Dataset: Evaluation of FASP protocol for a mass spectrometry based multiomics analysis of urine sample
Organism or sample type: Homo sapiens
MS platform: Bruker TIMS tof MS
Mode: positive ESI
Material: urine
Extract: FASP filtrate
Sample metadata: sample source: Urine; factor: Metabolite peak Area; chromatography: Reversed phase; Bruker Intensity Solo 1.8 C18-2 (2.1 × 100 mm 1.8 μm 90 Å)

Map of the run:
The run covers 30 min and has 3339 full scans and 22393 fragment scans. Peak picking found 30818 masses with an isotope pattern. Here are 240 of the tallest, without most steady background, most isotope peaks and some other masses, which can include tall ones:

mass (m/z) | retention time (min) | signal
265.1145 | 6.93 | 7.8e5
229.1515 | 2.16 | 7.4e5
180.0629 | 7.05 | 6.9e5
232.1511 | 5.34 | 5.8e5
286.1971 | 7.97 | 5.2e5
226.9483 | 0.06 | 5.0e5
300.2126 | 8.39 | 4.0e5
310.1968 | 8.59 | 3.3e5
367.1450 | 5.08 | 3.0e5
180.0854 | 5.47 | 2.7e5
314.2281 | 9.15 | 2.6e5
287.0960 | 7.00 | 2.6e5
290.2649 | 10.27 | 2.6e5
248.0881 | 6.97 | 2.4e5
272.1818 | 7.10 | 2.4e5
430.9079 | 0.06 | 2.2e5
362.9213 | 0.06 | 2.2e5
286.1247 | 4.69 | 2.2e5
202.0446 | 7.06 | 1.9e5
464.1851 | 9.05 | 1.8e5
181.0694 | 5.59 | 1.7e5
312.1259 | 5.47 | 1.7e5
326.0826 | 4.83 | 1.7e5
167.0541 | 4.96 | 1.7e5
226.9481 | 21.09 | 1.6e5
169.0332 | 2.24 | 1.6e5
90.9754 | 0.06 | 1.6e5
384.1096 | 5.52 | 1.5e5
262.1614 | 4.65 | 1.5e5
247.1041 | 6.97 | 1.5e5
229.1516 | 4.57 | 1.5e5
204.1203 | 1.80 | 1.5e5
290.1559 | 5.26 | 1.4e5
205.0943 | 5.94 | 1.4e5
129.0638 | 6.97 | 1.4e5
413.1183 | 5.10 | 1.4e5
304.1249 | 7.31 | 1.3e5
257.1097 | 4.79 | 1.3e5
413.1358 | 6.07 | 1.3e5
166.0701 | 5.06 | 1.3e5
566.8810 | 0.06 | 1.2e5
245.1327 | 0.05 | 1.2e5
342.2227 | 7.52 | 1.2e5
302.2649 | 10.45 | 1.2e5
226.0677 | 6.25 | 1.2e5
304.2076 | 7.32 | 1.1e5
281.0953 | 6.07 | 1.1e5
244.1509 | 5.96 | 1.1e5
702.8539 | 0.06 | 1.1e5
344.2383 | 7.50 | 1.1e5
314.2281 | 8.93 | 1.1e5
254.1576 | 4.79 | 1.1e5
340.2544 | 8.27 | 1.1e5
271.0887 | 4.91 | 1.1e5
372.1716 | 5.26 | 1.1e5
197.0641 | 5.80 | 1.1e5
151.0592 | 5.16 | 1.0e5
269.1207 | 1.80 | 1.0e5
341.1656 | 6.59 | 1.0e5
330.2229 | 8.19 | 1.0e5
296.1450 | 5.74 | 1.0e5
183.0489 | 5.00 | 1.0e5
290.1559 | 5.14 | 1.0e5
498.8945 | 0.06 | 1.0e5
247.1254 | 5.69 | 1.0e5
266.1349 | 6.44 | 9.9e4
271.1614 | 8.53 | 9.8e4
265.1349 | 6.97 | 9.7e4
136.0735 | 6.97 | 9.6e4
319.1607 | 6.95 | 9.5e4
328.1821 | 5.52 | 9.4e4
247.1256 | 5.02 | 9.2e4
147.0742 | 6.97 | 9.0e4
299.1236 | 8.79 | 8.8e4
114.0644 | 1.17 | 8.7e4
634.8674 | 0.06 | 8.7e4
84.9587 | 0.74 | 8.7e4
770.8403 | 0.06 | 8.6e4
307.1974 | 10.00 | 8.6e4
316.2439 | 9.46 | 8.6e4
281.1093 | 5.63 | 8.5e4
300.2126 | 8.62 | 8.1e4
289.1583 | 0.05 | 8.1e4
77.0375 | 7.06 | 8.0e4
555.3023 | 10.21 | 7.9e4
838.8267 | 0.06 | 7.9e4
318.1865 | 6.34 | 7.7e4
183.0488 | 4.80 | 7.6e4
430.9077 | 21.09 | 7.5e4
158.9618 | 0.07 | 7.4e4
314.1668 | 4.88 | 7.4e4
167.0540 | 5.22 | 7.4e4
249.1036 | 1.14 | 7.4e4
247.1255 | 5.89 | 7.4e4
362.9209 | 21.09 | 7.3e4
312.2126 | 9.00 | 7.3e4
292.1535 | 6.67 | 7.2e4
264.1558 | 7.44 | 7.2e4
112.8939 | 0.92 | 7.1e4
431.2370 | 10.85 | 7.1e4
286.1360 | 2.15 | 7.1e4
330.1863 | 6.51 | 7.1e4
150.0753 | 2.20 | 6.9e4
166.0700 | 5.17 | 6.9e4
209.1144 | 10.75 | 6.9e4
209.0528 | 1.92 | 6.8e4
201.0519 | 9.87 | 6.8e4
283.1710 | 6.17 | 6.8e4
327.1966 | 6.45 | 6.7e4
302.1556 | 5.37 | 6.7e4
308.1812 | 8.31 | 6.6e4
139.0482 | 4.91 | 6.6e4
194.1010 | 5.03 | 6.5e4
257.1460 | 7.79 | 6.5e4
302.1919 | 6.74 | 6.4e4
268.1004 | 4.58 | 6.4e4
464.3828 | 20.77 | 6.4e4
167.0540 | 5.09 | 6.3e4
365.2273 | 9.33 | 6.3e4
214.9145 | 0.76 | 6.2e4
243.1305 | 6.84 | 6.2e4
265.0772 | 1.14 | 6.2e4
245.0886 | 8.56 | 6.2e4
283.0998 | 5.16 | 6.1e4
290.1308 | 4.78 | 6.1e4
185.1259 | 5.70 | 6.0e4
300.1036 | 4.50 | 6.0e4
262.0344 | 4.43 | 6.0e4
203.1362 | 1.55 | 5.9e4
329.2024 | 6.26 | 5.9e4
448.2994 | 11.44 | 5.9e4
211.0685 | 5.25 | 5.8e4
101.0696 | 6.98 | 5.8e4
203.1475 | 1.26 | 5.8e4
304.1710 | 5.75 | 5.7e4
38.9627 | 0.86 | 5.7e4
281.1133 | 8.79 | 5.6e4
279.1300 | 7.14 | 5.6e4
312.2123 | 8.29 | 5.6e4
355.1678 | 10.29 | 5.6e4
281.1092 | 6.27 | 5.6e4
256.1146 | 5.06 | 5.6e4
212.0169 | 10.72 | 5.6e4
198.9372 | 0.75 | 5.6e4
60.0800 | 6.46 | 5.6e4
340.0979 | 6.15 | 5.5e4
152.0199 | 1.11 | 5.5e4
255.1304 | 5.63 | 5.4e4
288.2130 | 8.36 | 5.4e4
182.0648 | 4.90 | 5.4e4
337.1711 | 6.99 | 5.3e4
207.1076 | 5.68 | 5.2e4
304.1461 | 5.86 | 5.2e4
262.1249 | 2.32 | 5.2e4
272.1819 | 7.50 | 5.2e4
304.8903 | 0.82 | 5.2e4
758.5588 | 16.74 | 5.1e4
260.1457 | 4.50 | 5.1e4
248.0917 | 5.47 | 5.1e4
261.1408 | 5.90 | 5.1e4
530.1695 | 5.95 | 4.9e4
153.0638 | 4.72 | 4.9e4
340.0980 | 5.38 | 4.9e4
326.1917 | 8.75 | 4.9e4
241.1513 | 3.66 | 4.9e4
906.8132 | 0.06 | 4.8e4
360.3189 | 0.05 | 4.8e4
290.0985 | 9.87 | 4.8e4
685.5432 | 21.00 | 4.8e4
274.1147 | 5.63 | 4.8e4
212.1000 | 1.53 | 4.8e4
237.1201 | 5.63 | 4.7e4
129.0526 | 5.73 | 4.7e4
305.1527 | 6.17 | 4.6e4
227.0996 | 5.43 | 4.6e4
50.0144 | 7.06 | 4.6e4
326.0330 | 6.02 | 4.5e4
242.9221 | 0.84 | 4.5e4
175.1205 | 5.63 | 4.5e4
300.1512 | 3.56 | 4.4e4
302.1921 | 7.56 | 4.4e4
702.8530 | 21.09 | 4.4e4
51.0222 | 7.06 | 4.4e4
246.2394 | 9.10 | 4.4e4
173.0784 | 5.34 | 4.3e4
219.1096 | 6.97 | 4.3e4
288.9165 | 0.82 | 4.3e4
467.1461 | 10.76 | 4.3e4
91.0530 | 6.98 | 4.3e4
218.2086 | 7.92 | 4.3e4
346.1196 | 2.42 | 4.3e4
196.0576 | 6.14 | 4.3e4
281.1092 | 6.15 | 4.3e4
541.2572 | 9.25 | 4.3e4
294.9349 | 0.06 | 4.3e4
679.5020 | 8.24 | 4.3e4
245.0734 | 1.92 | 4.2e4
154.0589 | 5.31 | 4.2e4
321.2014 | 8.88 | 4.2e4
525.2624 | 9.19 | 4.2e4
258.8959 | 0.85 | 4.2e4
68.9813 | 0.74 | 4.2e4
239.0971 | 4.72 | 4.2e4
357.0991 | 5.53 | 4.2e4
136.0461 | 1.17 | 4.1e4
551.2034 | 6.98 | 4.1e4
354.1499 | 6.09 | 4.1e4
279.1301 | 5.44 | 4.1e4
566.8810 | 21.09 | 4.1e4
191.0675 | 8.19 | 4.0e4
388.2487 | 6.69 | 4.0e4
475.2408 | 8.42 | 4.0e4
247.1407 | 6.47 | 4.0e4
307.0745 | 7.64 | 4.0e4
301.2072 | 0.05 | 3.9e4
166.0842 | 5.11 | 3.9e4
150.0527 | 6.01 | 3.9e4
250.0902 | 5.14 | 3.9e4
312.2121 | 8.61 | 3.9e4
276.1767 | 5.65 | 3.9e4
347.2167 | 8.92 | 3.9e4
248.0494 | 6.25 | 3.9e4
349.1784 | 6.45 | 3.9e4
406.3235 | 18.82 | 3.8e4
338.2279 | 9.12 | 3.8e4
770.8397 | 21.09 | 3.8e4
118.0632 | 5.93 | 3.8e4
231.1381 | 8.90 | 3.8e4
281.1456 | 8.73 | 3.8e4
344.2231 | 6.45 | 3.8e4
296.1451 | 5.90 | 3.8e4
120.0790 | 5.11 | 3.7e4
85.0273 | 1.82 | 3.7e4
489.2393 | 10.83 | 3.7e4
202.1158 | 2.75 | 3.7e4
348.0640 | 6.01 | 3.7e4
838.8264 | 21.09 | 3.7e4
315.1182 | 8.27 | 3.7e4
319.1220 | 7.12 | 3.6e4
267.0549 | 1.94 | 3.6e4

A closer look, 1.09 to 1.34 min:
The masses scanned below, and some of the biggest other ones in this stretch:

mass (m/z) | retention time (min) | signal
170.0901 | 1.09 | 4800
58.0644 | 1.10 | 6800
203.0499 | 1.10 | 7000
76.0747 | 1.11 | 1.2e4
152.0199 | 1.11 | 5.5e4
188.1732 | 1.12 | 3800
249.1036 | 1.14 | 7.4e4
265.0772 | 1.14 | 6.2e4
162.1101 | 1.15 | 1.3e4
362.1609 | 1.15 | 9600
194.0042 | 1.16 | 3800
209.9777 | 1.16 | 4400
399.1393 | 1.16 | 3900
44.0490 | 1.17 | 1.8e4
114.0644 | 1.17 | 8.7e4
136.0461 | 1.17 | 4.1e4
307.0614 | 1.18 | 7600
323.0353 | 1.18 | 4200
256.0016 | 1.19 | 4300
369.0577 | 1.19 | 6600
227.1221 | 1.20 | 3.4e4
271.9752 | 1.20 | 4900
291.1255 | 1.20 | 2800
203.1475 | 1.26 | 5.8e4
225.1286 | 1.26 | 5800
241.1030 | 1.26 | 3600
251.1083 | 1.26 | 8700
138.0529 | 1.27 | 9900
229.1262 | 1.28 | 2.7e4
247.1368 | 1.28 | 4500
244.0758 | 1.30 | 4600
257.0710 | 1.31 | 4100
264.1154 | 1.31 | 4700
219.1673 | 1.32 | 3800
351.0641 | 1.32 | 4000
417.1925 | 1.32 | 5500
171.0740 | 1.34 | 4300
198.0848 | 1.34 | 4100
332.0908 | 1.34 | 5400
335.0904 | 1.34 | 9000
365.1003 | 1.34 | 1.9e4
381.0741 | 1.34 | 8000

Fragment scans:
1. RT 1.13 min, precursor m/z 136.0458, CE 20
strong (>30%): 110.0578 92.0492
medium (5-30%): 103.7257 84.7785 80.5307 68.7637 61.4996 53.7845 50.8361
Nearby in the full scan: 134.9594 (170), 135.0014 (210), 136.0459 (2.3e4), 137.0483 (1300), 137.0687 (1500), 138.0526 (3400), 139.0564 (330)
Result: Ion formula C4H7N3NaO+; adduct and structure open. This ion alone may not settle the call. Some main peaks are unassigned, so the spectrum may be mixed.

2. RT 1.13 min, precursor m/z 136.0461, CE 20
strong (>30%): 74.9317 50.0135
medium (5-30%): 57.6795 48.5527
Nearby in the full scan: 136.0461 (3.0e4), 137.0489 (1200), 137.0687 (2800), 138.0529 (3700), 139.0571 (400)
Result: Ion formula C4H7N3NaO+; adduct and structure open. This ion alone may not settle the call. Some main peaks are unassigned, so the spectrum may be mixed.

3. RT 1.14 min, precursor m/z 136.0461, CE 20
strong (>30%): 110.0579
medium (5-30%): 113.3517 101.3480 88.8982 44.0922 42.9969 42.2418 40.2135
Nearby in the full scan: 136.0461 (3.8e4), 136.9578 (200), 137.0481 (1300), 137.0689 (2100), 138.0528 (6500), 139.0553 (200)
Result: Ion formula C4H7N3NaO+; adduct and structure open. This ion alone may not settle the call. Some main peaks are unassigned, so the spectrum may be mixed.

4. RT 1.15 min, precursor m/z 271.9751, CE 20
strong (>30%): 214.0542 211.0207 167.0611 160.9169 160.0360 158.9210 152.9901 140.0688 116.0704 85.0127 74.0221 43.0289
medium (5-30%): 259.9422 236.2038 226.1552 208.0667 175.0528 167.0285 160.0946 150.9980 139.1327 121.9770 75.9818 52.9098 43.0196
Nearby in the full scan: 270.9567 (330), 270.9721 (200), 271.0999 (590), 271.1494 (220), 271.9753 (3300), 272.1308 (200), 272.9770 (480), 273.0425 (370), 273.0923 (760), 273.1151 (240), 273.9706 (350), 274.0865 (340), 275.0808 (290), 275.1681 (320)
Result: No confident match or formula.

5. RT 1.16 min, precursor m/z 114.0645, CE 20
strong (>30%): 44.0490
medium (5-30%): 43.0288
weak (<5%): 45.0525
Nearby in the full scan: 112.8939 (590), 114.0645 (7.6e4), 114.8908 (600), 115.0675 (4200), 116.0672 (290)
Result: Comes out with scan 1, and together they fit one molecule, C4H7N3O, as [M+Na]+ there and [M+H]+ here. The ion is then C4H8N3O+.
Annotated peaks: 44.0490: C2H6N+ loss of C2H2N2O

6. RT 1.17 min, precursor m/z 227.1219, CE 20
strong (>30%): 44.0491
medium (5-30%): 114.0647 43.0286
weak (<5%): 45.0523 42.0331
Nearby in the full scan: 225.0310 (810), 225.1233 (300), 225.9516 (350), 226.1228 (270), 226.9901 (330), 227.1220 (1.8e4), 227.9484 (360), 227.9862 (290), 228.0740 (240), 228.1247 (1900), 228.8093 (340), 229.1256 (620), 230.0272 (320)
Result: Appears at about the same time as scan 1, and the two masses fit one molecule, C4H7N3O, as [M+Na]+ there and [2M+H]+ here. That would make the ion C8H15N6O2+.
Annotated peaks: 114.0647: C4H8N3O+; 44.0491: C2H6N+

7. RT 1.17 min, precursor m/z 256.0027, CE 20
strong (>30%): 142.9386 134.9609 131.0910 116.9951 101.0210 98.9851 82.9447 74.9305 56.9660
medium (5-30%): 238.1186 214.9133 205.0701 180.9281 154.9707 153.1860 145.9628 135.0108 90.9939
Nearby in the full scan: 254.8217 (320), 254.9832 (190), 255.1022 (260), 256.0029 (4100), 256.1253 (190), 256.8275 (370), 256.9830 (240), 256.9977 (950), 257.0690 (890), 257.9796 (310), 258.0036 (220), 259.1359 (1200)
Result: Likely inorganic or metal-containing ion.

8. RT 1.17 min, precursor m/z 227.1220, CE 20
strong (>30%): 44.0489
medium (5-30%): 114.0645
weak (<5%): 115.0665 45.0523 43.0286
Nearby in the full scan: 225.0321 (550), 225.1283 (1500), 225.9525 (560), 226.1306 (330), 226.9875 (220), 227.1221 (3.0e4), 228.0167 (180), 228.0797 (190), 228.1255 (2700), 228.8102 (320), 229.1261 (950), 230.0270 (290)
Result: Appears at about the same time as scan 1, and the two masses fit one molecule, C4H7N3O, as [M+Na]+ there and [2M+H]+ here. That would make the ion C8H15N6O2+.
Annotated peaks: 114.0645: C4H8N3O+; 44.0489: C2H6N+

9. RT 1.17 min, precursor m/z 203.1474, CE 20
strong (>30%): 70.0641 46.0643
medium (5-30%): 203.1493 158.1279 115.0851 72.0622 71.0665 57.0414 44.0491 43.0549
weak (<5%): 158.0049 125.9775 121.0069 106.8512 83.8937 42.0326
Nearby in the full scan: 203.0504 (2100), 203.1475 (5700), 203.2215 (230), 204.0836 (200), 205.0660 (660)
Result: Ion C8H19N4O2+, likely [M+H]+ of C8H18N4O2; structure open. Class: Carboxylic acids and derivatives. A better scan would help confirm this.
Possible structures for C8H18N4O2 [M+H]+ (probability): 0.07 CN(C)NC=NC(CCCN)C(=O)O; 0.05 N,N-dimethylarginine, [H]N=C(NCCCC(N)C(=O)O)N(C)C; 0.88 none of these
Annotated peaks: 203.1493: precursor; 158.1279: C7H16N3O+ loss of CH3NO; 115.0851: C5H11N2O+ loss of C3H8N2O; 70.0641: C4H8N+; 46.0643: C2H8N+; 44.0491: C2H6N+; 43.0549: C3H7+; 42.0326: C2H4N+

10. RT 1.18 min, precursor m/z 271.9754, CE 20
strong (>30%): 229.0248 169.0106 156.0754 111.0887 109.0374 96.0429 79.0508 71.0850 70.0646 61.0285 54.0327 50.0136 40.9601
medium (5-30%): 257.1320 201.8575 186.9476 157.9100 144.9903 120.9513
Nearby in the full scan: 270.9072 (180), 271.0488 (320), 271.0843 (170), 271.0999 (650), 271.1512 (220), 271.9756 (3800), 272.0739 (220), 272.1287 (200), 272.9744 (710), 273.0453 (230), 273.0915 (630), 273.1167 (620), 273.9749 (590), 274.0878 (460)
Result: Fragments with one fitting formula: 71.0850 C5H11+, 70.0646 C4H8N+, 61.0285 C2H5O2+, 54.0327 C3H4N+.

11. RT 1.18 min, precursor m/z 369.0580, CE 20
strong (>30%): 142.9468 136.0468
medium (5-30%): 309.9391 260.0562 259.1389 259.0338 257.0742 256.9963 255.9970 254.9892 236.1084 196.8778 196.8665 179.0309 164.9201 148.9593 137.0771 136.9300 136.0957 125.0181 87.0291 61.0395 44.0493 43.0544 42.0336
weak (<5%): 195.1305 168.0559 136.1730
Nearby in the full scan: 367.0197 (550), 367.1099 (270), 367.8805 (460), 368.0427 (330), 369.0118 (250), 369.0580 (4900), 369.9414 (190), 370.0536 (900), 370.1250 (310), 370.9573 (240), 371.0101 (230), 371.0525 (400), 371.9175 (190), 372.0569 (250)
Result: Fragments with one fitting formula: 136.0957 C5H14NO3+, 44.0493 C2H6N+, 43.0544 C3H7+, 42.0336 C2H4N+.

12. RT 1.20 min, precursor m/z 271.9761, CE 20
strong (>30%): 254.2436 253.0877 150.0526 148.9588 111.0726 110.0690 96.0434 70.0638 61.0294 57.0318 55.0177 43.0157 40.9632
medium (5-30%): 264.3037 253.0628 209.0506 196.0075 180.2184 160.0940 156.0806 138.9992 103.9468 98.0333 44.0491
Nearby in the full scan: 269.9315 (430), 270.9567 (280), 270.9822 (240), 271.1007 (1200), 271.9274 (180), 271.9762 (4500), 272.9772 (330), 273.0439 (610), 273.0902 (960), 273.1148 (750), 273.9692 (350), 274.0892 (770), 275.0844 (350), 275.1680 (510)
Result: Fragments with one fitting formula: 70.0638 C4H8N+, 61.0294 C2H5O2+, 57.0318 C3H5O+, 55.0177 C3H3O+, 44.0491 C2H6N+, 43.0157 C2H3O+.

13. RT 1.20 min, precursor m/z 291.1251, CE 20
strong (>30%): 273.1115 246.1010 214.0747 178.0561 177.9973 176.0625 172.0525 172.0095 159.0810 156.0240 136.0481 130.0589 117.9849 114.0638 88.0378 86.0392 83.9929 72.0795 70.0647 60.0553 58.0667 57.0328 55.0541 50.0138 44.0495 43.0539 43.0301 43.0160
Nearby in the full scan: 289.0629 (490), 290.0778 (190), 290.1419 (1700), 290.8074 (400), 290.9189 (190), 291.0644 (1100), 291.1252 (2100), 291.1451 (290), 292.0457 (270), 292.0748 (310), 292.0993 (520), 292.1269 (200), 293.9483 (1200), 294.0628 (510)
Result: Tentatively Argininosuccinic acid, N=C(NCCCC(N)C(=O)O)NC(CC(=O)O)C(=O)O or a related isomer (C10H18N4O6, [M+H]+). Class: Carboxylic acids and derivatives. A better scan would help confirm this. The spectrum may be mixed.
Possible structures for C10H18N4O6 [M+H]+ (probability): 0.50 Argininosuccinic acid, N=C(NCCCC(N)C(=O)O)NC(CC(=O)O)C(=O)O; 0.50 none of these
Annotated peaks: 136.0481: C6H6N3O+; 130.0589: C4H8N3O2+; 114.0638: C4H8N3O+; 88.0378: C3H6NO2+; 72.0795: C4H10N+; 70.0647: C4H8N+; 58.0667: C3H8N+; 57.0328: C3H5O+; 55.0541: C4H7+; 44.0495: C2H6N+; 43.0539: C3H7+

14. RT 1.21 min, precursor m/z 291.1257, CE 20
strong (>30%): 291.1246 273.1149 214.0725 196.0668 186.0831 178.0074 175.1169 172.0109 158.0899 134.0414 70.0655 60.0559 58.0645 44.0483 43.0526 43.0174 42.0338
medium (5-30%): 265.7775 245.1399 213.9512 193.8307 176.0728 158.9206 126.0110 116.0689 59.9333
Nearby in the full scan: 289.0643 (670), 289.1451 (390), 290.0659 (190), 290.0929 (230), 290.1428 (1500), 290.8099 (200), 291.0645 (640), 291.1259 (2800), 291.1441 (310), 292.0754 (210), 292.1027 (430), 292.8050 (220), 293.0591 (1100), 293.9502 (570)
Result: Tentatively Argininosuccinic acid, N=C(NCCCC(N)C(=O)O)NC(CC(=O)O)C(=O)O or a related isomer (C10H18N4O6, [M+H]+). Class: Carboxylic acids and derivatives. A better scan would help confirm this.
Possible structures for C10H18N4O6 [M+H]+ (probability): 0.50 Argininosuccinic acid, N=C(NCCCC(N)C(=O)O)NC(CC(=O)O)C(=O)O; 0.50 none of these
Annotated peaks: 273.1149: C10H17N4O5+ loss of H2O; 178.0074: C3H4N3O6+; 175.1169: C6H15N4O2+; 158.0899: C6H12N3O2+; 116.0689: C5H10NO2+; 70.0655: C4H8N+; 58.0645: C3H8N+; 44.0483: C2H6N+; 43.0526: C3H7+; 43.0174: C2H3O+; 42.0338: C2H4N+

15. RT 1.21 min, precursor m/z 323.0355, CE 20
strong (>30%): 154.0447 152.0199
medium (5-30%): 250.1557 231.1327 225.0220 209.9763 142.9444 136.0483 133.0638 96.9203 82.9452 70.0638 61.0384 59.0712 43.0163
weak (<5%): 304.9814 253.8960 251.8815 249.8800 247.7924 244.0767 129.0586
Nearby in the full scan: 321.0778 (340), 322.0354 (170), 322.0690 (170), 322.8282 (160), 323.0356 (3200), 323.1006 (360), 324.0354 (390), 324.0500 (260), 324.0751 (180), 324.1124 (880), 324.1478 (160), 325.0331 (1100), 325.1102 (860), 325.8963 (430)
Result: Fragments with one fitting formula: 70.0638 C4H8N+, 43.0163 C2H3O+.

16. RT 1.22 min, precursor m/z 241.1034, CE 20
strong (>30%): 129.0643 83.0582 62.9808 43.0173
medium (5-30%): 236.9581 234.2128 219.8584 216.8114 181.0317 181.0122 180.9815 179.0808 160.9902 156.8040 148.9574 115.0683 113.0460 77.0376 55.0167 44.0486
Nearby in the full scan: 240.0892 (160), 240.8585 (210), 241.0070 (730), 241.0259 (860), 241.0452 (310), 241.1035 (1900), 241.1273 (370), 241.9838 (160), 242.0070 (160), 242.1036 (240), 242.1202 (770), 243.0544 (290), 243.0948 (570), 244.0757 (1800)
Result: Fragments with one fitting formula: 55.0167 C3H3O+, 44.0486 C2H6N+, 43.0173 C2H3O+. The spectrum may be mixed.

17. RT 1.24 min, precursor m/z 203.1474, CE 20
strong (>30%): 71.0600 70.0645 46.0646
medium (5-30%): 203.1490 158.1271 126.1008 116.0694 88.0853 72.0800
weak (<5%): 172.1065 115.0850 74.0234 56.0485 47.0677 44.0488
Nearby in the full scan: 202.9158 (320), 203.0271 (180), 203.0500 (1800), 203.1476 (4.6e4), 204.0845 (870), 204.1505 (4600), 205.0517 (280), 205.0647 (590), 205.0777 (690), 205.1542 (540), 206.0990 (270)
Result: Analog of Targinine (CNC(=N)NCCCC(N)C(=O)O); mass difference +14.0157, +CH2. 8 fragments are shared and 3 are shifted. That gives C8H18N4O2 ([M+H]+). The formula is firmer than the structure.
Annotated peaks: 203.1490: precursor; 172.1065: C7H14N3O2+ loss of CH5N; 158.1271: C7H16N3O+ loss of CH3NO; 126.1008: C6H12N3+ loss of C2H7NO2; 116.0694: C5H10NO2+ loss of C3H9N3; 115.0850: C5H11N2O+ loss of C3H8N2O; 88.0853: C3H10N3+; 72.0800: C4H10N+; 71.0600: C3H7N2+; 70.0645: C4H8N+

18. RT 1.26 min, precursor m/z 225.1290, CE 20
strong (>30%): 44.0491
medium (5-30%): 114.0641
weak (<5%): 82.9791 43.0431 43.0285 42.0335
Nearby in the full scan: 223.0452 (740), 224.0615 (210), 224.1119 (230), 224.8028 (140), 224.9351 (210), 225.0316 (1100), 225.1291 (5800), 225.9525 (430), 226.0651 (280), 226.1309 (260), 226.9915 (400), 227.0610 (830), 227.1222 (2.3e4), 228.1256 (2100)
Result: Appears at about the same time as scan 9, and the two masses fit one molecule, C8H18N4O2, as [M+H]+ there and [M+Na]+ here. That would make the ion C8H18N4NaO2+.
Annotated peaks: 44.0491: C2H6N+

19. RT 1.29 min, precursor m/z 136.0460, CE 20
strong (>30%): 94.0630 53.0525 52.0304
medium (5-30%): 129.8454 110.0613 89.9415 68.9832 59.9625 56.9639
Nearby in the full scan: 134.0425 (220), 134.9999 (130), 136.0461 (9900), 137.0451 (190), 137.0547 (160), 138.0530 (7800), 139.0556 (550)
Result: Best ion formula, uncertain: C4H7N3NaO+. This ion alone may not settle the call. Some main peaks are unassigned, so the spectrum may be mixed.

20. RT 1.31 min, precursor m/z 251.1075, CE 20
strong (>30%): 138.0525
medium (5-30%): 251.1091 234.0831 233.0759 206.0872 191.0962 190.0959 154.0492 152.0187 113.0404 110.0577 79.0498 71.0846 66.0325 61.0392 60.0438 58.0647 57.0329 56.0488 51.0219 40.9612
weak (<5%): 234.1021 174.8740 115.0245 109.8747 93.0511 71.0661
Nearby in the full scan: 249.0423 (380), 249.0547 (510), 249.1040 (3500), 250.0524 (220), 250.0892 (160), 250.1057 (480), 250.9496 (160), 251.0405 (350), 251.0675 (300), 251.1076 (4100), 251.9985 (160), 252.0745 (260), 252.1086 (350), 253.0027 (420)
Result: Ion C9H16N4NaO3+, likely [M+Na]+ of C9H16N4O3; structure open. This ion alone may not settle the call.
Annotated peaks: 251.1091: precursor; 234.0831: C9H13N3NaO3+ loss of NH3; 206.0872: C8H13N3NaO2+ loss of CH3NO; 190.0959: C8H13N3NaO+ loss of CH3NO2; 154.0492: C7H8NO3+ loss of C2H8N3Na; 71.0846: C5H11+; 60.0438: C2H6NO+; 58.0647: C3H8N+; 57.0329: C3H5O+; 56.0488: C3H6N+

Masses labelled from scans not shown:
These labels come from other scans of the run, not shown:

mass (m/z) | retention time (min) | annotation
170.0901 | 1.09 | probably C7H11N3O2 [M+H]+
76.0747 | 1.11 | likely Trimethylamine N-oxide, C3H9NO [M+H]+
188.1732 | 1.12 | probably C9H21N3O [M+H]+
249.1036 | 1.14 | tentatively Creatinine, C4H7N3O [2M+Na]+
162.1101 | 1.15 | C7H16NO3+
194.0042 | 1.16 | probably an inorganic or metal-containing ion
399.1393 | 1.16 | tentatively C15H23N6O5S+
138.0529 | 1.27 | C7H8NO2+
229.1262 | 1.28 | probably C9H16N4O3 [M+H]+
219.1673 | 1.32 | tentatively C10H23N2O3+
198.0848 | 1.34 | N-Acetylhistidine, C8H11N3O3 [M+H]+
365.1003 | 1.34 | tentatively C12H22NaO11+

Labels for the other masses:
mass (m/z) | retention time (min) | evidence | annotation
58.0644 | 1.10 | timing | probably [M+H-H2O]+ of the molecule that gives 76.0747 (likely Trimethylamine N-oxide)
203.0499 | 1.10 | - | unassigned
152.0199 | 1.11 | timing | probably [M+K]+ of the molecule that gives 249.1036 (tentatively Creatinine)
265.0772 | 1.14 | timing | probably [2M+K]+ of the molecule that gives 249.1036 (tentatively Creatinine)
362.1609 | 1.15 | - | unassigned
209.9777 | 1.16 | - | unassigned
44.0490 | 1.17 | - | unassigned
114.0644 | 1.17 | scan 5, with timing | probably [M+H]+ of the molecule that gives 249.1036 (tentatively Creatinine)
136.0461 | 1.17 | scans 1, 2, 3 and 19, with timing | probably [M+Na]+ of the molecule that gives 249.1036 (tentatively Creatinine)
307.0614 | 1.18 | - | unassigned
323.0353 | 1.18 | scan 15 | unassigned
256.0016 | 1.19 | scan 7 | probably an inorganic or metal-containing ion
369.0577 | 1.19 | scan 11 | unassigned
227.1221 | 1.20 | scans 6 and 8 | tentatively C8H15N6O2+
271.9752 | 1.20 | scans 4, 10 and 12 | unassigned
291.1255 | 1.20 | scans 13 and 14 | tentatively Argininosuccinic acid or an isomer, C10H18N4O6 [M+H]+ (the spectrum may be mixed)
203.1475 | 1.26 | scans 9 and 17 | probably C8H18N4O2 [M+H]+
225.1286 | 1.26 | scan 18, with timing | probably [M+Na]+ of the molecule that gives 203.1475 (C8H18N4O2)
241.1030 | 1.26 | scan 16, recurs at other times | unassigned (perhaps background, or a peak's tail)
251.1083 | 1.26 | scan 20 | probably C9H16N4O3 [M+Na]+
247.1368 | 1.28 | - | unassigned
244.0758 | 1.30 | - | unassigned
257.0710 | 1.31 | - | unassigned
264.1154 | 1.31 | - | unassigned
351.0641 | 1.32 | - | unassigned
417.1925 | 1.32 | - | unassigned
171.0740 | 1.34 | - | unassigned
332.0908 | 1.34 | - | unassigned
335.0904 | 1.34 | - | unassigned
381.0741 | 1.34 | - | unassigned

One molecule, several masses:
- At 1.11 min, 2 masses probably come from one molecule, likely Trimethylamine N-oxide (C3H9NO): 76.0747 [M+H]+ and 58.0644 [M+H-H2O]+.
- At 1.14 min, 5 masses probably come from one molecule, tentatively Creatinine (C4H7N3O): 249.1036 [2M+Na]+, 114.0644 [M+H]+, 136.0461 [M+Na]+, 152.0199 [M+K]+ and 265.0772 [2M+K]+.
- At 1.26 min, 2 masses probably come from one molecule, C8H18N4O2: 203.1475 [M+H]+ and 225.1286 [M+Na]+.